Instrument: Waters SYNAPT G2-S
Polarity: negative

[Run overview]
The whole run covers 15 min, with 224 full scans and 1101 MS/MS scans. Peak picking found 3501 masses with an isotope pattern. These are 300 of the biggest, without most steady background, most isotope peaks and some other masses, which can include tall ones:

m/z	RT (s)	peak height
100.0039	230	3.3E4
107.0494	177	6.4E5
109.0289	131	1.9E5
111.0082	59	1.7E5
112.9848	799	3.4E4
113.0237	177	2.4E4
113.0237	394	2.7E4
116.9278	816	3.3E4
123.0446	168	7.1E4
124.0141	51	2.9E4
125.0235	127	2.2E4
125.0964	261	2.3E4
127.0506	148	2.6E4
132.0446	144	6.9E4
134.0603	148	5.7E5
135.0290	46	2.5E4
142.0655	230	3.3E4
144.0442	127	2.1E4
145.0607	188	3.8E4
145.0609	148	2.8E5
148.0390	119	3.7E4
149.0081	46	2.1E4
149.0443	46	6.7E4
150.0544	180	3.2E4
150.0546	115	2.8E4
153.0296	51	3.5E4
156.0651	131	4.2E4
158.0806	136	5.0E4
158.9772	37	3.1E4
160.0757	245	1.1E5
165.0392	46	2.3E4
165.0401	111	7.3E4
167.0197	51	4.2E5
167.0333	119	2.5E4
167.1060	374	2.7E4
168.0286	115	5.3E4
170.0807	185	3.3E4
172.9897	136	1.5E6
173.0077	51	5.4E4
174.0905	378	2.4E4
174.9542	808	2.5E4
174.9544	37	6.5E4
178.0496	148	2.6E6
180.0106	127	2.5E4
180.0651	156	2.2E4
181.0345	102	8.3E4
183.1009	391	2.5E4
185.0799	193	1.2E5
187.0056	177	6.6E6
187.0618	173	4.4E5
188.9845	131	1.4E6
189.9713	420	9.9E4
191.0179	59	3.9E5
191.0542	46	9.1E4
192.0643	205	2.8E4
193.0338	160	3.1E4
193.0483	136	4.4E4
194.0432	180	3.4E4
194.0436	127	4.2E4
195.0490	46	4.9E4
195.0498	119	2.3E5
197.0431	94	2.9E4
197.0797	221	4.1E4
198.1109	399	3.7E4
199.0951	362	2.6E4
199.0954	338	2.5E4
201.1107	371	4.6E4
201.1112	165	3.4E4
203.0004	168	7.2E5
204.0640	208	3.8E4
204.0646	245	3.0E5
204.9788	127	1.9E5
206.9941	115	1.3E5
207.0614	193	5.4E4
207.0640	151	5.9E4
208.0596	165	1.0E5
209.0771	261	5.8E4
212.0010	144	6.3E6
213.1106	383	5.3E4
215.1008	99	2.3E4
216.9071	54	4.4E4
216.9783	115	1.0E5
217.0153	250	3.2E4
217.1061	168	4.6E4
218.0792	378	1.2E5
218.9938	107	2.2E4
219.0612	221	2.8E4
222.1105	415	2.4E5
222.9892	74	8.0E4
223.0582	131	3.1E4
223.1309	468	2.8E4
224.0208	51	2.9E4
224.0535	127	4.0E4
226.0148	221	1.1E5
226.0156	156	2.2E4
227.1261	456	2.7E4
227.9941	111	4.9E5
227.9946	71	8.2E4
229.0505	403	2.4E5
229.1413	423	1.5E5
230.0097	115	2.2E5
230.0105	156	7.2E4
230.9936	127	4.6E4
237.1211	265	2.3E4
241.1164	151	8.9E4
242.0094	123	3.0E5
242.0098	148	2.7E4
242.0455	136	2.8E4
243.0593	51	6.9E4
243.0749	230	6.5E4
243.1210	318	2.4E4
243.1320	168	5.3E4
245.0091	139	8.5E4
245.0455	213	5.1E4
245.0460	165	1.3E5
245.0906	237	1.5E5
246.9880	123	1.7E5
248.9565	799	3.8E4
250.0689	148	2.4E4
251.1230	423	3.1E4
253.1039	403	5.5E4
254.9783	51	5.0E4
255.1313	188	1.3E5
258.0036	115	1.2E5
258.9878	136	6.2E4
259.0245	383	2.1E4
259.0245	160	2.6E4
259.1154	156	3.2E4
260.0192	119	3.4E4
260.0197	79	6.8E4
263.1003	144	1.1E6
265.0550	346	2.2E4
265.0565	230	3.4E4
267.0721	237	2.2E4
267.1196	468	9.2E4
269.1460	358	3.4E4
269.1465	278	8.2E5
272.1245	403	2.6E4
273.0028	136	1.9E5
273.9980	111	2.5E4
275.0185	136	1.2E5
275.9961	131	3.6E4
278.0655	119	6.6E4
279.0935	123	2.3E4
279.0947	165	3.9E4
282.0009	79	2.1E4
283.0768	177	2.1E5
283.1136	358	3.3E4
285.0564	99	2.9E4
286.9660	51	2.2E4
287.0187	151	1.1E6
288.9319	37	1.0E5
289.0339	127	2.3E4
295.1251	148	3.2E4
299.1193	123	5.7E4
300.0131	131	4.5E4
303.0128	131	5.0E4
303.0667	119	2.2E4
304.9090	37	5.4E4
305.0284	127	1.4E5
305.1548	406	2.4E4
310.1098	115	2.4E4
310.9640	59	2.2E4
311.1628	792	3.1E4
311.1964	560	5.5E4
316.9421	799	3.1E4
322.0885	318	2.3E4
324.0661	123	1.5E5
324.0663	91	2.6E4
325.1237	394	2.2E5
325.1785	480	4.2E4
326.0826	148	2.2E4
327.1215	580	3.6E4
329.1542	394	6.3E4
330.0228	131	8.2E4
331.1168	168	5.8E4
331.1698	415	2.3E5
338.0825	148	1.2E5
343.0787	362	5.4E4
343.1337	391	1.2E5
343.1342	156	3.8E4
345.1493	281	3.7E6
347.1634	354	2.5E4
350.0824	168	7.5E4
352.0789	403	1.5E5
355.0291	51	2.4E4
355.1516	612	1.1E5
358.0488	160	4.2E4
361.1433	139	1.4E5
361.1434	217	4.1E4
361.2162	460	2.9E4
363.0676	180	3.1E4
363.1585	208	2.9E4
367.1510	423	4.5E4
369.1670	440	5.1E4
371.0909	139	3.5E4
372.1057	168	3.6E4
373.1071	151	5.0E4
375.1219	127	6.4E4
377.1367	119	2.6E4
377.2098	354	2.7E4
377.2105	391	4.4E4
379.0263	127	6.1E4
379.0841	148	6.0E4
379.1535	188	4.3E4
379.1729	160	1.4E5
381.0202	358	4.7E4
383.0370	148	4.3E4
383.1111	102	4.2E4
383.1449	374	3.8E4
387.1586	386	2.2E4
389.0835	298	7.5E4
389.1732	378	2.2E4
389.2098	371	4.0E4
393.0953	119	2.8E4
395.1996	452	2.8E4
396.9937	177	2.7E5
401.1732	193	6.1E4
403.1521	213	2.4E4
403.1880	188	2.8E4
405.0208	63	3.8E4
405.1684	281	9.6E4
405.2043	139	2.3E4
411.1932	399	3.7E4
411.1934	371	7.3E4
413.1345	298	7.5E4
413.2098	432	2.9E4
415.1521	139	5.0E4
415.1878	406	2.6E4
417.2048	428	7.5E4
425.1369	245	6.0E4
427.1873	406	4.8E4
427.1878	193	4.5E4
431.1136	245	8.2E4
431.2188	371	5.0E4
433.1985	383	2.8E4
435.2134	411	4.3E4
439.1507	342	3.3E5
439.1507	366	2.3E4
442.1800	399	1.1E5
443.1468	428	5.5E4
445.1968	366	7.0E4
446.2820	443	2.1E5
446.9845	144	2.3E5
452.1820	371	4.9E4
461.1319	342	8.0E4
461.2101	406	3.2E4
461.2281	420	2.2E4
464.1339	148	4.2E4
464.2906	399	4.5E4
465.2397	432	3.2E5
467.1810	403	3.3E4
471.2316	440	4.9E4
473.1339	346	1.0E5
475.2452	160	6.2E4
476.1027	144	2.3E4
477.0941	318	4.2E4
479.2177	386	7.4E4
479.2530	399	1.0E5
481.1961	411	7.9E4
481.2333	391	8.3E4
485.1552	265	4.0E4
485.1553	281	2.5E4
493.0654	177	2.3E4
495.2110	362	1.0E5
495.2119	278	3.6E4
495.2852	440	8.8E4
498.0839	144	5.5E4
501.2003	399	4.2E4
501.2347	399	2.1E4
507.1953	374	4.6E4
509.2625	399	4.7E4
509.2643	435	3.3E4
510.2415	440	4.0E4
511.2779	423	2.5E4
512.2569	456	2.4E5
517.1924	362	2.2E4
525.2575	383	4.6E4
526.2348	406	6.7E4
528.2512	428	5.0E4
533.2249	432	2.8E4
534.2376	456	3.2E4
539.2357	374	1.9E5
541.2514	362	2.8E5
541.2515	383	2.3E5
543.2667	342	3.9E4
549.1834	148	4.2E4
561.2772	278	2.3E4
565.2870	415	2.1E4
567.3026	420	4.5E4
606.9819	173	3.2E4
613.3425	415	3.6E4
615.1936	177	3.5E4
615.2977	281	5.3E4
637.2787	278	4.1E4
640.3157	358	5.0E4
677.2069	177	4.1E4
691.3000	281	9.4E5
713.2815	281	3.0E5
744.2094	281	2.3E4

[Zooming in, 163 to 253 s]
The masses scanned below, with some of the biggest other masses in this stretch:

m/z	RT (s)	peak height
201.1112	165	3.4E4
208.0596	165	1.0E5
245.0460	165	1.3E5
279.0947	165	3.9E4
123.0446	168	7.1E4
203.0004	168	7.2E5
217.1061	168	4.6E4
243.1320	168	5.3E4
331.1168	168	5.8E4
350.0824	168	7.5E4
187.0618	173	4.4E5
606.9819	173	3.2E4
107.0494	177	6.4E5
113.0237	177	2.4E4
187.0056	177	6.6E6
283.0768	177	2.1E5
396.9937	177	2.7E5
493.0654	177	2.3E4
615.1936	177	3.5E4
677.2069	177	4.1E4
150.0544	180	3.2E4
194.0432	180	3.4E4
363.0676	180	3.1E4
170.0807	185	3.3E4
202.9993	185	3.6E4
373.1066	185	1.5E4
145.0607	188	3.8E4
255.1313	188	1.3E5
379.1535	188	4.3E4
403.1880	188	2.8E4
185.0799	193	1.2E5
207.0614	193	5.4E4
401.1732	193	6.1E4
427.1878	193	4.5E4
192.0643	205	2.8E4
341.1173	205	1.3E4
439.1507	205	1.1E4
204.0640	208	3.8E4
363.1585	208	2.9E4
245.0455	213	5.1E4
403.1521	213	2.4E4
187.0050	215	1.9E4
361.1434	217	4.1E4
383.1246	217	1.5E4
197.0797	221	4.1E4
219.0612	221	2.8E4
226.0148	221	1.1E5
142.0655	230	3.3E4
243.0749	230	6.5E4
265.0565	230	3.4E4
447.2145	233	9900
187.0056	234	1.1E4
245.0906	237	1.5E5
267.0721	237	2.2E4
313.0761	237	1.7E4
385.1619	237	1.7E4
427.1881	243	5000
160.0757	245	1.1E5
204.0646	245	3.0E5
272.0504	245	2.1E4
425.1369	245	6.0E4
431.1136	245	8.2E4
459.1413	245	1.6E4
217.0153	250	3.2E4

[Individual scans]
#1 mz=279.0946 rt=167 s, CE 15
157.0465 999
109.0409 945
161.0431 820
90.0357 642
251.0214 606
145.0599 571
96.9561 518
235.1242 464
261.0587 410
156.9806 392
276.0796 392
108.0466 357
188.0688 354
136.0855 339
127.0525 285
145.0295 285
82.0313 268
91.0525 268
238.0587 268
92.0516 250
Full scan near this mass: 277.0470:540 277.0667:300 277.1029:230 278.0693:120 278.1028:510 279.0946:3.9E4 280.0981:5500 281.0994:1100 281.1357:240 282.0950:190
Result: No confident formula. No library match.

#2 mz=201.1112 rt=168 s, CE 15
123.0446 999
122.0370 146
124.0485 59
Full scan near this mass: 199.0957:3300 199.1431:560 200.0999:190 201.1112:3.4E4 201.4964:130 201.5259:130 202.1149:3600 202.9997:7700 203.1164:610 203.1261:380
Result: The ion is C10H17O4-.
Peak formulas, by exact mass: m/z 123.0446 C7H7O2-

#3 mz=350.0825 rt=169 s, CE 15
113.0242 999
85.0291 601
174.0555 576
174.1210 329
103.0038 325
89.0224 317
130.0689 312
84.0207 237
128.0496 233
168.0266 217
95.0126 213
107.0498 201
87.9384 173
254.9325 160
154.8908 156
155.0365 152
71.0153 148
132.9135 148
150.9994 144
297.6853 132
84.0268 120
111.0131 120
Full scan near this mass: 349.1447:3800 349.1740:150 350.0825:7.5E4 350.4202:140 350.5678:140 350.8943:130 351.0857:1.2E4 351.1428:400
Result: Formula candidates: C15H16N3O5S- 0.27. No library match.

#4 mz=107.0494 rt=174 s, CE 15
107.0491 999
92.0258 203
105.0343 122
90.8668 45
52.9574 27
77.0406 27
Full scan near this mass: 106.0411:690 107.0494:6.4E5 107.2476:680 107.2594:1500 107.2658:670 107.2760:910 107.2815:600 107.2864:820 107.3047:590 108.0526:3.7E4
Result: The ion is C7H7O-.
Peak formulas, by exact mass: m/z 107.0491 C7H7O- precursor; m/z 77.0406 C6H5-

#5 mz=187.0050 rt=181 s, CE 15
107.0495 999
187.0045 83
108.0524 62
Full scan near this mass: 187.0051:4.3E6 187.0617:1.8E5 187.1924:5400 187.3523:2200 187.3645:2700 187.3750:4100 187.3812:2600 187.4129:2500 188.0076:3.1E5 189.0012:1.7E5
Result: Likely p-Cresol sulfate, Cc1ccc(OS(=O)(=O)O)cc1 (C7H8O4S, [M-H]-). Class: Organic sulfuric acids and derivatives.
Peak formulas, by exact mass: m/z 107.0495 C7H7O- (piece *Oc1ccc(C)cc1)
Possible structures for C7H8O4S [M-H]- (probability): p-Cresol sulfate, Cc1ccc(OS(=O)(=O)O)cc1 0.75; other 0.25

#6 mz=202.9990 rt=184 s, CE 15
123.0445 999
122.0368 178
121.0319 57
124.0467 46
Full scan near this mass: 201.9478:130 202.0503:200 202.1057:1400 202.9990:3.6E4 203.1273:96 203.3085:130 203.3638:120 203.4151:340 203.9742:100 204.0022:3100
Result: Ion formula probably C10H3O5-. Possibly formed in the source. Some main peaks are unassigned, so the spectrum may be mixed.

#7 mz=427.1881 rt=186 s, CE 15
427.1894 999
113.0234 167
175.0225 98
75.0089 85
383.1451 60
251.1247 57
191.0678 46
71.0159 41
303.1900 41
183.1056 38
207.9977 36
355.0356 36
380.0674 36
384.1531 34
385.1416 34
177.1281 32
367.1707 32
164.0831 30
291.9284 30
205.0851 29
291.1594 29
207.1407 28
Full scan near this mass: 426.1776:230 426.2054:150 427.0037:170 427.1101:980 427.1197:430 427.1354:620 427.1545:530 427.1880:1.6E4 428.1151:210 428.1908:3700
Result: Precursor loses C3H6 to 385.1416. No confident formula. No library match.

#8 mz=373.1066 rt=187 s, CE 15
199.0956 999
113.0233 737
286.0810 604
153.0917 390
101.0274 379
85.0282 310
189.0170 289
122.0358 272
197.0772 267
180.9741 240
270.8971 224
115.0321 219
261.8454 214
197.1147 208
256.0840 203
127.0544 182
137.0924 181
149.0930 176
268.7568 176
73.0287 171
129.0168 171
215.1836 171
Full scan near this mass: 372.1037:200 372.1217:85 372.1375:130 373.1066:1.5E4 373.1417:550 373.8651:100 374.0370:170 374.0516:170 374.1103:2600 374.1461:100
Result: Precursor loses C6H8O6 to 197.0772. No confident formula. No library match.

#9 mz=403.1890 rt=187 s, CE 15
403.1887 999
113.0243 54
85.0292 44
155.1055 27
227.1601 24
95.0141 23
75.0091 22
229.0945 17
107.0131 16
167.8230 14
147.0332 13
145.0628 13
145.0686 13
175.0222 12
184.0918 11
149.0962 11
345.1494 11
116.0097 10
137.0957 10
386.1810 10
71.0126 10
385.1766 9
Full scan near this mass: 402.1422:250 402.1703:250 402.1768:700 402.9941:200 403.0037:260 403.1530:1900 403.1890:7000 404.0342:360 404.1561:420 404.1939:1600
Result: Precursor loses H2O to 385.1766. No confident formula. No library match.

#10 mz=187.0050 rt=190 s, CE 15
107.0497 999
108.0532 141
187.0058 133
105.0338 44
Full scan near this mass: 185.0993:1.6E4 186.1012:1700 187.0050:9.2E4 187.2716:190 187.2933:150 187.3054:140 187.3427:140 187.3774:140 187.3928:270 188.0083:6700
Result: Likely p-Cresol sulfate, Cc1ccc(OS(=O)(=O)O)cc1 (C7H8O4S, [M-H]-). Class: Organic sulfuric acids and derivatives.
Peak formulas, by exact mass: m/z 187.0058 C7H7O4S- precursor; m/z 107.0497 C7H7O- (piece *Oc1ccc(C)cc1); m/z 105.0338 C7H5O- (piece *Oc1ccc(C)cc1)
Possible structures for C7H8O4S [M-H]- (probability): p-Cresol sulfate, Cc1ccc(OS(=O)(=O)O)cc1 0.84; other 0.16

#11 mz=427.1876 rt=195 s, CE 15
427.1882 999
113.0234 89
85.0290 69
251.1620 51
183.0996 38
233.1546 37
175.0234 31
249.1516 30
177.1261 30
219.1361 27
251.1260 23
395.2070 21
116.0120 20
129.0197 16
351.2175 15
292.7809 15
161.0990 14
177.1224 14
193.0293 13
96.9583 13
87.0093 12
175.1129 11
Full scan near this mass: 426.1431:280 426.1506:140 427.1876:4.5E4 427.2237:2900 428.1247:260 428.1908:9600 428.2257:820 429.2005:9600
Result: No confident formula. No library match.

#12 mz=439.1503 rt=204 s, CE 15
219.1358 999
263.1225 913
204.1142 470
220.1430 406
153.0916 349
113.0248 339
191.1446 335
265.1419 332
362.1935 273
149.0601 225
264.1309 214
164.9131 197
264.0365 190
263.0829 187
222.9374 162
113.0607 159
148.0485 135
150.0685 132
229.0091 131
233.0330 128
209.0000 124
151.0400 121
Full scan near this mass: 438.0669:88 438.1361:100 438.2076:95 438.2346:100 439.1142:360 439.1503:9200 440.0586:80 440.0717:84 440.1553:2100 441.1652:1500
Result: No confident formula. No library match.

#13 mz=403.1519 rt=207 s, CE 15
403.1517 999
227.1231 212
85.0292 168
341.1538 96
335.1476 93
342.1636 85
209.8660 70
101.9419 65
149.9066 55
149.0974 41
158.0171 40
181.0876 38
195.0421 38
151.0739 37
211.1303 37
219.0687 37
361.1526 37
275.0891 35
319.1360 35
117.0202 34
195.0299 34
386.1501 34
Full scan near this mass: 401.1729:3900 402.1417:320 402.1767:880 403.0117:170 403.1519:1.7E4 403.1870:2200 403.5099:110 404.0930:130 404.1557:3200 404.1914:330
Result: Formula candidates: C20H23N2O7- 0.58. If right, neutral C20H24N2O7, [M-H]-. Under C20H23N2O7-: fragments: 341.1538 C19H21N2O4-, 335.1476 C18H23O6-, 275.0891 C10H15N2O7-, 195.0421 C8H7N2O4-, 195.0299 C9H7O5-, 181.0876 C10H13O3-, 151.0739 C4H11N2O4-, 149.0974 C10H13O-, 117.0202 C4H5O4-, 85.0292 C4H5O2-. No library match.

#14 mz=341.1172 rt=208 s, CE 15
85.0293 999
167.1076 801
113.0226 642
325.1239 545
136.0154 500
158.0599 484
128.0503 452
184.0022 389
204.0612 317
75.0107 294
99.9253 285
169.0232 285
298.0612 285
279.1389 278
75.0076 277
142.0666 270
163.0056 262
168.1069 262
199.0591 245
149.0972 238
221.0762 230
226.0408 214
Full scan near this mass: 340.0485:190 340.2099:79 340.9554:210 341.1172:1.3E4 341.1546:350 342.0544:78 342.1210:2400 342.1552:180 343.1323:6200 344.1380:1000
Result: No confident formula. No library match.

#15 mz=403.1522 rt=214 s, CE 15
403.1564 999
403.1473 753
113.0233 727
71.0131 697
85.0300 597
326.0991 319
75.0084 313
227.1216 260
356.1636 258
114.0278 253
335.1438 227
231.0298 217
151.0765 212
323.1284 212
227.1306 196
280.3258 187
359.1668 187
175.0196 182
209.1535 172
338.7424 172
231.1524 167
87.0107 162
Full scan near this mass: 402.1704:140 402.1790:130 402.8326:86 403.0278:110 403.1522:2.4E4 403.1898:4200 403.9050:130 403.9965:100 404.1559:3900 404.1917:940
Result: Precursor loses C6H8O6 to 227.1216. No confident formula. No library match.

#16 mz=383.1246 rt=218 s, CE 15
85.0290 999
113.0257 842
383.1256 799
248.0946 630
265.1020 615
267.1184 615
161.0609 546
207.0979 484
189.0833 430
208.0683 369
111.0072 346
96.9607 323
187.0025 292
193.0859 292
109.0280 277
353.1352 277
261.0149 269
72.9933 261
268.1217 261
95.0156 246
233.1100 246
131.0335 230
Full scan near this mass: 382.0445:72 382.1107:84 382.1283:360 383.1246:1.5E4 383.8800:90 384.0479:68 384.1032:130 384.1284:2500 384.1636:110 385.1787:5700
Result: No confident formula. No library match.

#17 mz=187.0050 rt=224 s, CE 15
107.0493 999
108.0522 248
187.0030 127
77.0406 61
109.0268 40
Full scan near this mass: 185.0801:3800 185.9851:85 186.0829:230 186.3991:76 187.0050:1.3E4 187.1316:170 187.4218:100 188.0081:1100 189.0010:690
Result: Likely p-Cresol sulfate, Cc1ccc(OS(=O)(=O)O)cc1 (C7H8O4S, [M-H]-). Class: Organic sulfuric acids and derivatives.
Peak formulas, by exact mass: m/z 107.0493 C7H7O- (piece *Oc1ccc(C)cc1); m/z 77.0406 C6H5-
Possible structures for C7H8O4S [M-H]- (probability): p-Cresol sulfate, Cc1ccc(OS(=O)(=O)O)cc1 0.83; other 0.17

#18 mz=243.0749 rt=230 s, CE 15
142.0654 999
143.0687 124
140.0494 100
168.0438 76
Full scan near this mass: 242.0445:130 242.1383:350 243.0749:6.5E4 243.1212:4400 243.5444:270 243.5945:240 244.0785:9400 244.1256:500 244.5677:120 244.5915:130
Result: Ion C13H11N2O3-, likely [M-H]- of C13H12N2O3; structure open.
Peak formulas, by exact mass: m/z 142.0654 C10H8N-; m/z 140.0494 C10H6N-
Possible structures for C13H12N2O3 [M-H]- (probability): Indolyl-3-acryloylglycine, O=C(O)CNC(=O)C=Cc1c[nH]c2ccccc12 0.30; 2-[3-(1H-indol-2-yl)prop-2-enoylamino]acetic acid, O=C(O)CNC(=O)C=Cc1cc2ccccc2[nH]1 0.28; other 0.42

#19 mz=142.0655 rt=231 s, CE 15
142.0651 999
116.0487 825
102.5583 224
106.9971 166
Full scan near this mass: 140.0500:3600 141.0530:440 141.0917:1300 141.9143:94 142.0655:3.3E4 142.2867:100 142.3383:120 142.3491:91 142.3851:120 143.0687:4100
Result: Appears at about the same time as scan 18, whose fragments include this mass, so it may be a piece formed before the scan. Going by this scan only: The ion is C10H8N-. This scan alone may not settle the call. Some main peaks are unassigned, so the spectrum may be mixed.

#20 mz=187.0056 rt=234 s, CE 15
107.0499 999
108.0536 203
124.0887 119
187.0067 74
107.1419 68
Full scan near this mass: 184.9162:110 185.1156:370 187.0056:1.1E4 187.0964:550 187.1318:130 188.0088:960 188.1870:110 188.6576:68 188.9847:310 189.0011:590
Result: Ion C7H7O4S-, likely [M-H]- of C7H8O4S; structure open. This scan alone may not settle the call.
Peak formulas, by exact mass: m/z 187.0067 C7H7O4S- precursor; m/z 107.0499 C7H7O-
Possible structures for C7H8O4S [M-H]- (probability): p-Cresol sulfate, Cc1ccc(OS(=O)(=O)O)cc1 0.26; o-cresol sulfate, Cc1ccccc1OS(=O)(=O)O 0.03; other 0.71

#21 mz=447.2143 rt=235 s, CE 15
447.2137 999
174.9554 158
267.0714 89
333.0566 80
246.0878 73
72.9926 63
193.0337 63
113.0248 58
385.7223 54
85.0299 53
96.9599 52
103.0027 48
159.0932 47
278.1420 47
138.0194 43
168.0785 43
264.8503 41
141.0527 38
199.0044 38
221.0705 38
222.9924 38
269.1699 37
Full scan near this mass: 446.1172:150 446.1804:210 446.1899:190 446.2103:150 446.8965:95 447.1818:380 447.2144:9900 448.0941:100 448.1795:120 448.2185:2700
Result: No confident formula. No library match.

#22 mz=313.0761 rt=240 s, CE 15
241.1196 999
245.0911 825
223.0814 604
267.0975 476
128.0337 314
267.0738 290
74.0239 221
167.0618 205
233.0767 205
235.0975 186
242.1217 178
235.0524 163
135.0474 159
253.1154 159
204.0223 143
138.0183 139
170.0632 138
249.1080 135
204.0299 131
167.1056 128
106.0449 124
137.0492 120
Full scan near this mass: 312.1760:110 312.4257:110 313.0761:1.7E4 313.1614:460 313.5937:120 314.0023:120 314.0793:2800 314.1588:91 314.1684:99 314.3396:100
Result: No confident formula. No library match.

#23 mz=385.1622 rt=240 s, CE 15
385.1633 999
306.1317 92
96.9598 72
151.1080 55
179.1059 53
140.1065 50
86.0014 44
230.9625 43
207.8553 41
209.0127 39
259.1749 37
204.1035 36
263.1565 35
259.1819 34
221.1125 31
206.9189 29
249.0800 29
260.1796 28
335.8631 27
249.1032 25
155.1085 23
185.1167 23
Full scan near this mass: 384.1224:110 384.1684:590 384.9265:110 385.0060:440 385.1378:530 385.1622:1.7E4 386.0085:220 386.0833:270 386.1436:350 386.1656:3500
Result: No confident formula. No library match.

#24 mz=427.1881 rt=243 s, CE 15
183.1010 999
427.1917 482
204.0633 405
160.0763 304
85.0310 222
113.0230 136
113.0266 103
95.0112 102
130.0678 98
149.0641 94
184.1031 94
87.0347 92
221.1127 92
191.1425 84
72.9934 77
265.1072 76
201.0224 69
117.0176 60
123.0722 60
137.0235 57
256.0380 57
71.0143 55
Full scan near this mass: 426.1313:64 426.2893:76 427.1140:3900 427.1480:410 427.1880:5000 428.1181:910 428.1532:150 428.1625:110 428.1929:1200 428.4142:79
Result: No confident formula. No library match. The spectrum may be mixed.

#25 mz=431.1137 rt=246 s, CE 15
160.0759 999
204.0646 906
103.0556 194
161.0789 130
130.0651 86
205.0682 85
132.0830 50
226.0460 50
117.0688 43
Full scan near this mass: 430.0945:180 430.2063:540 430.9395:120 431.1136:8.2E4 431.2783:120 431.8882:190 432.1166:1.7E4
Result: No confident formula. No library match.

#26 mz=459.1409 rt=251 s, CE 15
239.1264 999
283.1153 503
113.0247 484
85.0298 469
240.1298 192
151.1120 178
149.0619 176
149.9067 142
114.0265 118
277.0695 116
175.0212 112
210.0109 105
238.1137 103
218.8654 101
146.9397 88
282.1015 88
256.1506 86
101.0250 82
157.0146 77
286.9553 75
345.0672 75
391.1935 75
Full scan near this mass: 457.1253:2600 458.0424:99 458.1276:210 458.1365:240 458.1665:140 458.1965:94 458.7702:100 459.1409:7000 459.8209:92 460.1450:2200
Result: No confident formula. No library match.

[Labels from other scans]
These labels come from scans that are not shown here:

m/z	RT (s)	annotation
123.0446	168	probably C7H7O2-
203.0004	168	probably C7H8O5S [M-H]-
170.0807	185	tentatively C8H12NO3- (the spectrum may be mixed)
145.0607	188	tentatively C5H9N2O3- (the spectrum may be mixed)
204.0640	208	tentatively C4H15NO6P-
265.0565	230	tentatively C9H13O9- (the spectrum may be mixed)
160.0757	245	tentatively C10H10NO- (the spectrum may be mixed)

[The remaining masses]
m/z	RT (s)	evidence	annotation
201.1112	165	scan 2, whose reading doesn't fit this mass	unlabelled
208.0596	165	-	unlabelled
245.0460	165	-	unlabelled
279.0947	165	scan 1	unlabelled
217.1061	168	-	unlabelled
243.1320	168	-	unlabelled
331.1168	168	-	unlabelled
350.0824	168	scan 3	unlabelled
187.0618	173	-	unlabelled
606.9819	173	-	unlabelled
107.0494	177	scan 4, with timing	C7H7O-, probably an in-source fragment of the molecule that gives 187.0056 (likely p-Cresol sulfate)
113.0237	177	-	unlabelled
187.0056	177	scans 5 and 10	likely p-Cresol sulfate, C7H8O4S [M-H]-
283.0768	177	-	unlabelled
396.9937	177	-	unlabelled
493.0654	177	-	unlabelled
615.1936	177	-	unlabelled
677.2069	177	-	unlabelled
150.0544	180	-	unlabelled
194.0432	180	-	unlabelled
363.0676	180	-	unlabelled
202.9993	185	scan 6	tentatively C10H3O5- (the spectrum may be mixed)
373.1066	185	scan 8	unlabelled
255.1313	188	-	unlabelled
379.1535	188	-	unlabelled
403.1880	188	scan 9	unlabelled
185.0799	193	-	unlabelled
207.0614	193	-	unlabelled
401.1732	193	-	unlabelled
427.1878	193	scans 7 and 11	unlabelled
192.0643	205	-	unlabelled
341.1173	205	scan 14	unlabelled
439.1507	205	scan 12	unlabelled
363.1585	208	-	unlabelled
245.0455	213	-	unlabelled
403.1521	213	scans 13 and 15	unlabelled
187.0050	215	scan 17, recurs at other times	likely p-Cresol sulfate, C7H8O4S [M-H]- (perhaps background, or a peak's tail)
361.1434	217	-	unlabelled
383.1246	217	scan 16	unlabelled
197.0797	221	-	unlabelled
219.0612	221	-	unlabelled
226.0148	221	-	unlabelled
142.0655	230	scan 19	probably C10H8N- (the spectrum may be mixed)
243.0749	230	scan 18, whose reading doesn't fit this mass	unlabelled
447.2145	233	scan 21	unlabelled
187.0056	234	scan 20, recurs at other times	probably C7H8O4S [M-H]- (perhaps background, or a peak's tail)
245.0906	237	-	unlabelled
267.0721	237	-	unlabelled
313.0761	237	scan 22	unlabelled
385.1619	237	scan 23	unlabelled
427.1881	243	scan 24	unlabelled
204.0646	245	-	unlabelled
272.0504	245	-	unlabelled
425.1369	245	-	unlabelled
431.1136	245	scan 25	unlabelled
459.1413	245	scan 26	unlabelled
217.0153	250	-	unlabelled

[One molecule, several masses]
- At 177 s, 2 masses probably come from one molecule, likely p-Cresol sulfate (C7H8O4S): 187.0056 [M-H]- and 107.0494 fragment.